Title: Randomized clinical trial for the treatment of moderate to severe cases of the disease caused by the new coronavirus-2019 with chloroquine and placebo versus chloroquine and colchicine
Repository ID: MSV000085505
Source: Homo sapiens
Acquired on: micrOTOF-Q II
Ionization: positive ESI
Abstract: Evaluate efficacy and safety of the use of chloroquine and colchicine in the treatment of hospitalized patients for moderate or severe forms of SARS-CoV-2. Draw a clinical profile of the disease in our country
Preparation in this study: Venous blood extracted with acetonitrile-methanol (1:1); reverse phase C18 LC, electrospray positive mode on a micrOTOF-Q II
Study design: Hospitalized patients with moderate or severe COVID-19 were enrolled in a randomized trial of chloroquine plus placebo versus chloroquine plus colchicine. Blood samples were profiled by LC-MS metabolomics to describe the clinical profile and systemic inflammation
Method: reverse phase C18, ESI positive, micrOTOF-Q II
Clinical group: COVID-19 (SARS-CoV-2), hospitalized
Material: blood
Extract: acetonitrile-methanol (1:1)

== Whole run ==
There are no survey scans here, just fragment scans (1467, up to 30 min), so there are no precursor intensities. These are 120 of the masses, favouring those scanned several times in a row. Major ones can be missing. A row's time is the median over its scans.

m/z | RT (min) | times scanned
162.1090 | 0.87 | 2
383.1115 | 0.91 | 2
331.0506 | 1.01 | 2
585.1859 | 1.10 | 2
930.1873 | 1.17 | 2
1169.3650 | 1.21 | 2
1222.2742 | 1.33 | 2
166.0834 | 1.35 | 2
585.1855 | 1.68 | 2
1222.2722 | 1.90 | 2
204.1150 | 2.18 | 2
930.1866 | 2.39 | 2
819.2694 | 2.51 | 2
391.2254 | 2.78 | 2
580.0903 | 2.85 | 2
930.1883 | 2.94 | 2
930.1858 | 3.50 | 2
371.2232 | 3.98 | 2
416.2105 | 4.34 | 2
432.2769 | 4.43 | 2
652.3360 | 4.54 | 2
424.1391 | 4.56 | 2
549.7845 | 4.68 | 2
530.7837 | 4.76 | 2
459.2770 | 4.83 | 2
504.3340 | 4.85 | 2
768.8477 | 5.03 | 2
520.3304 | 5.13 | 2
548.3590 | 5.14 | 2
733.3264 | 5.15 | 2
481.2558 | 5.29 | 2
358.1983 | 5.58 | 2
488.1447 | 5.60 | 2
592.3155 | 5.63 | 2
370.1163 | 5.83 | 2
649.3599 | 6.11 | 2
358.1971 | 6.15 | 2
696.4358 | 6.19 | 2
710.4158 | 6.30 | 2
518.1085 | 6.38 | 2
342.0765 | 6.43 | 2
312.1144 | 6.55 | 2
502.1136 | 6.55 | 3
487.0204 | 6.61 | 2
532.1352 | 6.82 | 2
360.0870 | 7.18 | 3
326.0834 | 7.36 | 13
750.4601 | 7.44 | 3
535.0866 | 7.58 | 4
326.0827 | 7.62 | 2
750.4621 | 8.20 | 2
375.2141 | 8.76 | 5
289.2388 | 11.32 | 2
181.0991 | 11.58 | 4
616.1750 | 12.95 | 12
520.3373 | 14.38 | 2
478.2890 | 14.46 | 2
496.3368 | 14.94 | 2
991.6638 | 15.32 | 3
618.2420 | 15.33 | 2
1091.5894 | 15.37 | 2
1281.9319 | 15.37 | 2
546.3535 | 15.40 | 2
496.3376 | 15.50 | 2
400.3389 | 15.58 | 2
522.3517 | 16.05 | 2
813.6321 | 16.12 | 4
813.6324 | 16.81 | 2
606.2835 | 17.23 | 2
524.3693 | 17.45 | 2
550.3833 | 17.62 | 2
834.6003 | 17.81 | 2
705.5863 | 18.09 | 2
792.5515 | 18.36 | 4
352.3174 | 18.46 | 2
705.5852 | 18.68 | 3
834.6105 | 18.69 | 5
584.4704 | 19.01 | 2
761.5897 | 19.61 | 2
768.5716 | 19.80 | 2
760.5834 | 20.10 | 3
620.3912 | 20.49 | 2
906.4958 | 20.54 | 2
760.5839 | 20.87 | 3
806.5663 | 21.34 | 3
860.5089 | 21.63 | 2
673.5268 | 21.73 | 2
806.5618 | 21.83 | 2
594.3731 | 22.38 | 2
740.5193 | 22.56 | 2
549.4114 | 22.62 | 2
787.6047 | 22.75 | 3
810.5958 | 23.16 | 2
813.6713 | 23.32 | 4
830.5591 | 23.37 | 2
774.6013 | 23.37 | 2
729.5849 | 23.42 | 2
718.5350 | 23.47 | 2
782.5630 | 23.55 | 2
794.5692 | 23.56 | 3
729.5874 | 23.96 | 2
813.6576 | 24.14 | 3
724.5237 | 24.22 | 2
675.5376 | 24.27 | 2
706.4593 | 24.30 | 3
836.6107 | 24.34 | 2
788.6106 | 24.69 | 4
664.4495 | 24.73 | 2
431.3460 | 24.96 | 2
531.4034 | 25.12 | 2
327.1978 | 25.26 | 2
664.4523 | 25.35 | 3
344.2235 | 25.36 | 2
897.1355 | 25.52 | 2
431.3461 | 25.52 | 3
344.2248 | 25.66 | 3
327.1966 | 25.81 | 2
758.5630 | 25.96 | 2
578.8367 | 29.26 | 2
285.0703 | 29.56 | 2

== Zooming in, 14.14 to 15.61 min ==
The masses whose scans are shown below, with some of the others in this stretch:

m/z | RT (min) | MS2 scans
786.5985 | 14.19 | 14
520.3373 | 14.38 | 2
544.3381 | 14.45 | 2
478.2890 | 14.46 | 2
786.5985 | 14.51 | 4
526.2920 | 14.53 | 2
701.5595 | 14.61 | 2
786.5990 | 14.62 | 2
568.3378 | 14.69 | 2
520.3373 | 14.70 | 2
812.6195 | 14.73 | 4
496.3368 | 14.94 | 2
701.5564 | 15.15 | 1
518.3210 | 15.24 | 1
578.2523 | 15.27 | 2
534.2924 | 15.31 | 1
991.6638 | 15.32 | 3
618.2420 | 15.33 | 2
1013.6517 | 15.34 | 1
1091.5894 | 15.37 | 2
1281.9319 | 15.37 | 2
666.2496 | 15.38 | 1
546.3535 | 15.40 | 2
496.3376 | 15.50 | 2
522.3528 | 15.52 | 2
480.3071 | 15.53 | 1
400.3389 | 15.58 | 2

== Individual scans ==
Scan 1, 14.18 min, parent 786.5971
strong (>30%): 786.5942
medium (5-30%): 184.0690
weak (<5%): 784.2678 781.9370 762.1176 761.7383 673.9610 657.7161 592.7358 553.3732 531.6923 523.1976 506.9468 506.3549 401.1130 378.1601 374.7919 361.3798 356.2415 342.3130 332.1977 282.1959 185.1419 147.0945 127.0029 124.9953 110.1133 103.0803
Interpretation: Best ion formula, uncertain: C44H85NO8P+.

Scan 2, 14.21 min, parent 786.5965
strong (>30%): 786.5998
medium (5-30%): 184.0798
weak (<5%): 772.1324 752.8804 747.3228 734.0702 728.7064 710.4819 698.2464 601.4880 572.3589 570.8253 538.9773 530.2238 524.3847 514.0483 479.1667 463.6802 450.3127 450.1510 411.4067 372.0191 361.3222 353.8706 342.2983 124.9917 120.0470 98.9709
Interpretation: Best ion formula, uncertain: C44H85NO8P+. This scan alone may not settle the call.

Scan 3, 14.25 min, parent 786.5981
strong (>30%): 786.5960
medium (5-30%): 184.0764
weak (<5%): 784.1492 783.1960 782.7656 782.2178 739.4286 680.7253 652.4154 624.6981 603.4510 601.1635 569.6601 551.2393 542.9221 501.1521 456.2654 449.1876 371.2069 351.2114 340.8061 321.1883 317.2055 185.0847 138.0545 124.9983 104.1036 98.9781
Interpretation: Best ion formula, uncertain: C44H85NO8P+.

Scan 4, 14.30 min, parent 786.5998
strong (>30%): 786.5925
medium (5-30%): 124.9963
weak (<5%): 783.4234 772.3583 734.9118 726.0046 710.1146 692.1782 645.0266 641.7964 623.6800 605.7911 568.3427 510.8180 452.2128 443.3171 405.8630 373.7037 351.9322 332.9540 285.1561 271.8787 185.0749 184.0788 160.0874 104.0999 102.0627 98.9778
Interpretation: Best ion formula, uncertain: C44H85NO8P+.

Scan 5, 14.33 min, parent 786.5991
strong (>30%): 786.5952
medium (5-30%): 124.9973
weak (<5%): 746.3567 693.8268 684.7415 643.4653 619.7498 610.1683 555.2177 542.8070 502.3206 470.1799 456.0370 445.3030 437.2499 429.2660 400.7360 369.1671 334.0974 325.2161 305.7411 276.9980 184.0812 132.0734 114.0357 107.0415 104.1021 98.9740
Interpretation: Best ion formula, uncertain: C44H85NO8P+.

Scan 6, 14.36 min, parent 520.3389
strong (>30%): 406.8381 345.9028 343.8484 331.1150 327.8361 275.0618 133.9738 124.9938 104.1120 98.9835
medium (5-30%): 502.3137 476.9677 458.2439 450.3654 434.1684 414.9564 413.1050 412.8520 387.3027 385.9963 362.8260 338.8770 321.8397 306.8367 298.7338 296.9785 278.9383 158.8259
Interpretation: Best ion formula, uncertain: C26H51NO7P+.

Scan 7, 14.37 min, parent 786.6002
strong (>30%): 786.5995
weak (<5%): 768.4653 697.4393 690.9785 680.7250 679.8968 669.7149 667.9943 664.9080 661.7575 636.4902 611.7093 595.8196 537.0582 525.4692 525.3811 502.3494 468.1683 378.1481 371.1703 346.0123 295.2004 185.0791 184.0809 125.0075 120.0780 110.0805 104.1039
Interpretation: Best ion formula, uncertain: C44H85NO8P+. This scan alone may not settle the call.

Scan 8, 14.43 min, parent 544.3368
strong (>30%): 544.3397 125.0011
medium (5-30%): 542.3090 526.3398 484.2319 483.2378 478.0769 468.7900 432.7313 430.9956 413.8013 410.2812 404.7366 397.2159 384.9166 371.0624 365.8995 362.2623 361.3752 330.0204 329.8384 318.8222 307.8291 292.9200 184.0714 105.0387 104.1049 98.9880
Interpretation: Best ion formula, uncertain: C28H51NO7P+.

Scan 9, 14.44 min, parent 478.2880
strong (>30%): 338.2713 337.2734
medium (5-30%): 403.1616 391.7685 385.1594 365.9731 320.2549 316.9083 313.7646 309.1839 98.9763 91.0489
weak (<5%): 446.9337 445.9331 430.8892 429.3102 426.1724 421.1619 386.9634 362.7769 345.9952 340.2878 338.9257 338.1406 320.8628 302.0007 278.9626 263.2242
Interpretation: Best ion formula, uncertain: C23H45NO7P+. Class: Glycerophospholipids.
Peak assignments:
309.1839 C14H30O5P+
337.2734 C21H37O3+

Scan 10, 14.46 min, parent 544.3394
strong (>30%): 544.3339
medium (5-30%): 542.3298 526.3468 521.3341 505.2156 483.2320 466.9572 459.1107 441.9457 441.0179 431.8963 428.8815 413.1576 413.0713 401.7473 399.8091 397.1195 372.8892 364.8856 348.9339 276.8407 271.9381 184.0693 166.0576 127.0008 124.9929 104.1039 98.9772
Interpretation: The ion is C28H51NO7P+. This scan alone may not settle the call.

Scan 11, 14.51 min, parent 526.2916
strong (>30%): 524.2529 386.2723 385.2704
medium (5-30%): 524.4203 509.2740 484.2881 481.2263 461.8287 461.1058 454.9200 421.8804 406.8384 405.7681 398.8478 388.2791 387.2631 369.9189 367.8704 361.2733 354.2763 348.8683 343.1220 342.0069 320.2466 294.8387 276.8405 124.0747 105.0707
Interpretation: Fragments are those of a lysophosphatidylethanolamine. Mass fits LPE 22:6, C27H44NO7P, as [M+H]+.
Peak assignments:
105.0707 C8H9+
124.0747 C7H10NO+
361.2733 C23H37O3+
387.2631 C21H40O4P+

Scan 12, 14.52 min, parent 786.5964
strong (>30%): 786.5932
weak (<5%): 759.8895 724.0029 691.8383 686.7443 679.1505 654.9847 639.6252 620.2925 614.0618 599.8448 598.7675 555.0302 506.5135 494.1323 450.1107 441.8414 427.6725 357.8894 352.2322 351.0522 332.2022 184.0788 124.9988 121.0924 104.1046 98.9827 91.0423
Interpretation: Best ion formula, uncertain: C44H85NO8P+.

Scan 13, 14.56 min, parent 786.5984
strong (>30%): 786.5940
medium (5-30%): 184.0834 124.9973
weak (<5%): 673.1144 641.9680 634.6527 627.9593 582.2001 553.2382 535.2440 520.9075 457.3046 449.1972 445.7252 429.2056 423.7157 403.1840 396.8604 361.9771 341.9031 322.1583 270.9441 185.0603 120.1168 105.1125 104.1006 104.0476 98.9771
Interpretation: Best ion formula, uncertain: C44H85NO8P+.

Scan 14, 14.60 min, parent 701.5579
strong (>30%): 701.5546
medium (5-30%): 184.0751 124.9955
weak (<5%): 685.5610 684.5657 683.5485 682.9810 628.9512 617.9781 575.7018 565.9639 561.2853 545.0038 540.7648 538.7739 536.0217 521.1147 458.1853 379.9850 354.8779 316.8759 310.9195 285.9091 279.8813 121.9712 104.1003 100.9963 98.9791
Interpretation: Best ion formula, uncertain: C39H78N2O6P+.

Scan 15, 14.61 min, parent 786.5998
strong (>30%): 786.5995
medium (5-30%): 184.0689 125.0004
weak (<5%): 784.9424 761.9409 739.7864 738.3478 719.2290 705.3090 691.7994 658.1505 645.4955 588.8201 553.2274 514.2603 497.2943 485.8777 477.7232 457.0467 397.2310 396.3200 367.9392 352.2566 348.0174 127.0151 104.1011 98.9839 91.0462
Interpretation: Best ion formula, uncertain: C44H85NO8P+.

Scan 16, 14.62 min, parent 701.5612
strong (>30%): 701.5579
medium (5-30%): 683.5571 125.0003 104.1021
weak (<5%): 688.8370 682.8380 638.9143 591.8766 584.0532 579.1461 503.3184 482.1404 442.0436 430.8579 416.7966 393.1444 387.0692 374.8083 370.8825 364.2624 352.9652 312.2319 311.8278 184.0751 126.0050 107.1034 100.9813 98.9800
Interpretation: Best ion formula, uncertain: C39H78N2O6P+. This scan alone may not settle the call.

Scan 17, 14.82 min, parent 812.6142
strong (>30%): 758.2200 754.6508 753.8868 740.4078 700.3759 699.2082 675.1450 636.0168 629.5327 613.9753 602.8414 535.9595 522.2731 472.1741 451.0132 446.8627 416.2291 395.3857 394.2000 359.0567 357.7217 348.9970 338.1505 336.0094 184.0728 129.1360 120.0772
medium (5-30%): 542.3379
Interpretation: Fragments are those of a phosphatidylcholine. Mass fits PC 38:3, C46H86NO8P, as [M+H]+. Sum composition; the individual chains are not resolved.
Peak assignments:
184.0728 C5H15NO4P+
395.3857 C26H51O2+

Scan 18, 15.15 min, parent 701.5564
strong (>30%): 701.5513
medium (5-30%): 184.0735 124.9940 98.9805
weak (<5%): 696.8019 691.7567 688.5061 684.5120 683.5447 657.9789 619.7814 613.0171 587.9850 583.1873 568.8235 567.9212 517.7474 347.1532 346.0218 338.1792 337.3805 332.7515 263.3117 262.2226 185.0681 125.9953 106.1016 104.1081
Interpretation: sphingomyelin; SM 34:2;O2; C39H77N2O6P; [M+H]+. Sum composition; the individual chains are not resolved.
Peak assignments:
104.1081 C5H14NO+
185.0681 C4H14N2O4P+
337.3805 C24H49+
683.5447 C39H76N2O5P+ (loss of H2O)
701.5513 C39H78N2O6P+ precursor

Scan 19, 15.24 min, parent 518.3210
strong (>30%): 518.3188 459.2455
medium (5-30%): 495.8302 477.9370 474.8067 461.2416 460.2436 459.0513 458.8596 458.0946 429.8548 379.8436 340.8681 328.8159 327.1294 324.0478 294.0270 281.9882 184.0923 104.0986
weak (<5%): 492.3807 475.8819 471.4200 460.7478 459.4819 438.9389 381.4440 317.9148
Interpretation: A weak lead: LPC 16:0 or its isomer PC O-16:0, C24H50NO7P, [M+Na]+.
Peak assignments:
184.0923 C7H15NNaO3+
459.2455 C21H41NaO7P+ (loss of C3H9N)
460.2436 C20H40NNaO7P+ (loss of C4H10)
518.3188 C24H50NNaO7P+ precursor

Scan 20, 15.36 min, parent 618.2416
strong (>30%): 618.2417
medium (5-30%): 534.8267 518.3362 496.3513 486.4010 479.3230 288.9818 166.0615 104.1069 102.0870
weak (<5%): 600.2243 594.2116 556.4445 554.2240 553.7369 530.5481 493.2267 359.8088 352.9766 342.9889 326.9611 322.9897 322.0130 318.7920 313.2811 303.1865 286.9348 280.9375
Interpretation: Mass differences fit CH2O2 + H2O to 554.2240. Low-mass fragments fit 104.1069 C5H14NO+. Often a marker: 104.1069 (choline); isomers are possible.

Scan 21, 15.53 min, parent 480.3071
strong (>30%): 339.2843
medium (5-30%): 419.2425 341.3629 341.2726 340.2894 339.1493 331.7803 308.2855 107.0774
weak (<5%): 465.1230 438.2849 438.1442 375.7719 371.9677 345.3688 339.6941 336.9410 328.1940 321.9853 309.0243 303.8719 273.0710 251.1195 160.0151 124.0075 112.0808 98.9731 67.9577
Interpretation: Fragments are those of a lysophosphatidylethanolamine. Mass fits LPE 18:1, C23H46NO7P, as [M+H]+. The chain is known only by its carbons and double bonds.
Peak assignments:
160.0151 C5H7NO3P+

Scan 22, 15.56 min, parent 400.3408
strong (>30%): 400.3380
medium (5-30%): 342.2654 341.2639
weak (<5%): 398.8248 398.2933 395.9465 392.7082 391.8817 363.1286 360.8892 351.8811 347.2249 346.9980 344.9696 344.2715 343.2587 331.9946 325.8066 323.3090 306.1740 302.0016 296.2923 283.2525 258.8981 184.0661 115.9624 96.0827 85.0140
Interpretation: The ion is C23H46NO4+.

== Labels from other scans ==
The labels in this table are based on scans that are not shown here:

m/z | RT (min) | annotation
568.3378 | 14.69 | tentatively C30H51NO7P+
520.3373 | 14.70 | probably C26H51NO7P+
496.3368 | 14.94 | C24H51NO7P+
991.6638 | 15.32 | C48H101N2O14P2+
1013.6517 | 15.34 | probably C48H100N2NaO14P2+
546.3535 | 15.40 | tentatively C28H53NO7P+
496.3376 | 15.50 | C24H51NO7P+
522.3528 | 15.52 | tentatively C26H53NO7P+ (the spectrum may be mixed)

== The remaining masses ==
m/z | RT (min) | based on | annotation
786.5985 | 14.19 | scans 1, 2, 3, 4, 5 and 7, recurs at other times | tentatively C44H85NO8P+ (perhaps background, or a peak's tail)
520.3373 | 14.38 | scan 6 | tentatively C26H51NO7P+
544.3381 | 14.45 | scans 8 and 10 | tentatively C28H51NO7P+
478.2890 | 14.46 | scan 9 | tentatively C23H45NO7P+
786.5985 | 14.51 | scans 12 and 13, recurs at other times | tentatively C44H85NO8P+ (perhaps background, or a peak's tail)
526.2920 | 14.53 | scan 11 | LPE 22:6, C27H44NO7P [M+H]+
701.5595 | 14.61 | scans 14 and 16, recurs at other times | tentatively C39H78N2O6P+ (perhaps background, or a peak's tail)
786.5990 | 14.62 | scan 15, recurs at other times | tentatively C44H85NO8P+ (perhaps background, or a peak's tail)
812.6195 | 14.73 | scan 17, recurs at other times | PC 38:3, C46H86NO8P [M+H]+ (perhaps background, or a peak's tail)
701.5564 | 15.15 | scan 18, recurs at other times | SM 34:2;O2, C39H77N2O6P [M+H]+ (perhaps background, or a peak's tail)
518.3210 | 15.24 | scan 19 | tentatively LPC 16:0 or its isomer PC O-16:0, C24H50NO7P [M+Na]+
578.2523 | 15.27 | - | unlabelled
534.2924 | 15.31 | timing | probably [M+K]+ of the molecule that gives 518.3210 (tentatively LPC 16:0 or its isomer PC O-16:0)
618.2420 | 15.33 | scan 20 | unlabelled
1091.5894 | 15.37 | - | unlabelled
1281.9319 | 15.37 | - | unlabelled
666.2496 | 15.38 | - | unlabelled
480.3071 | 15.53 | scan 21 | LPE 18:1, C23H46NO7P [M+H]+
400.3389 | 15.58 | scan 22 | probably C23H46NO4+

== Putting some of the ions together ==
- At 15.24 min, 2 masses probably come from one molecule, tentatively LPC 16:0 or its isomer PC O-16:0 (C24H50NO7P): 518.3210 [M+Na]+ and 534.2924 [M+K]+.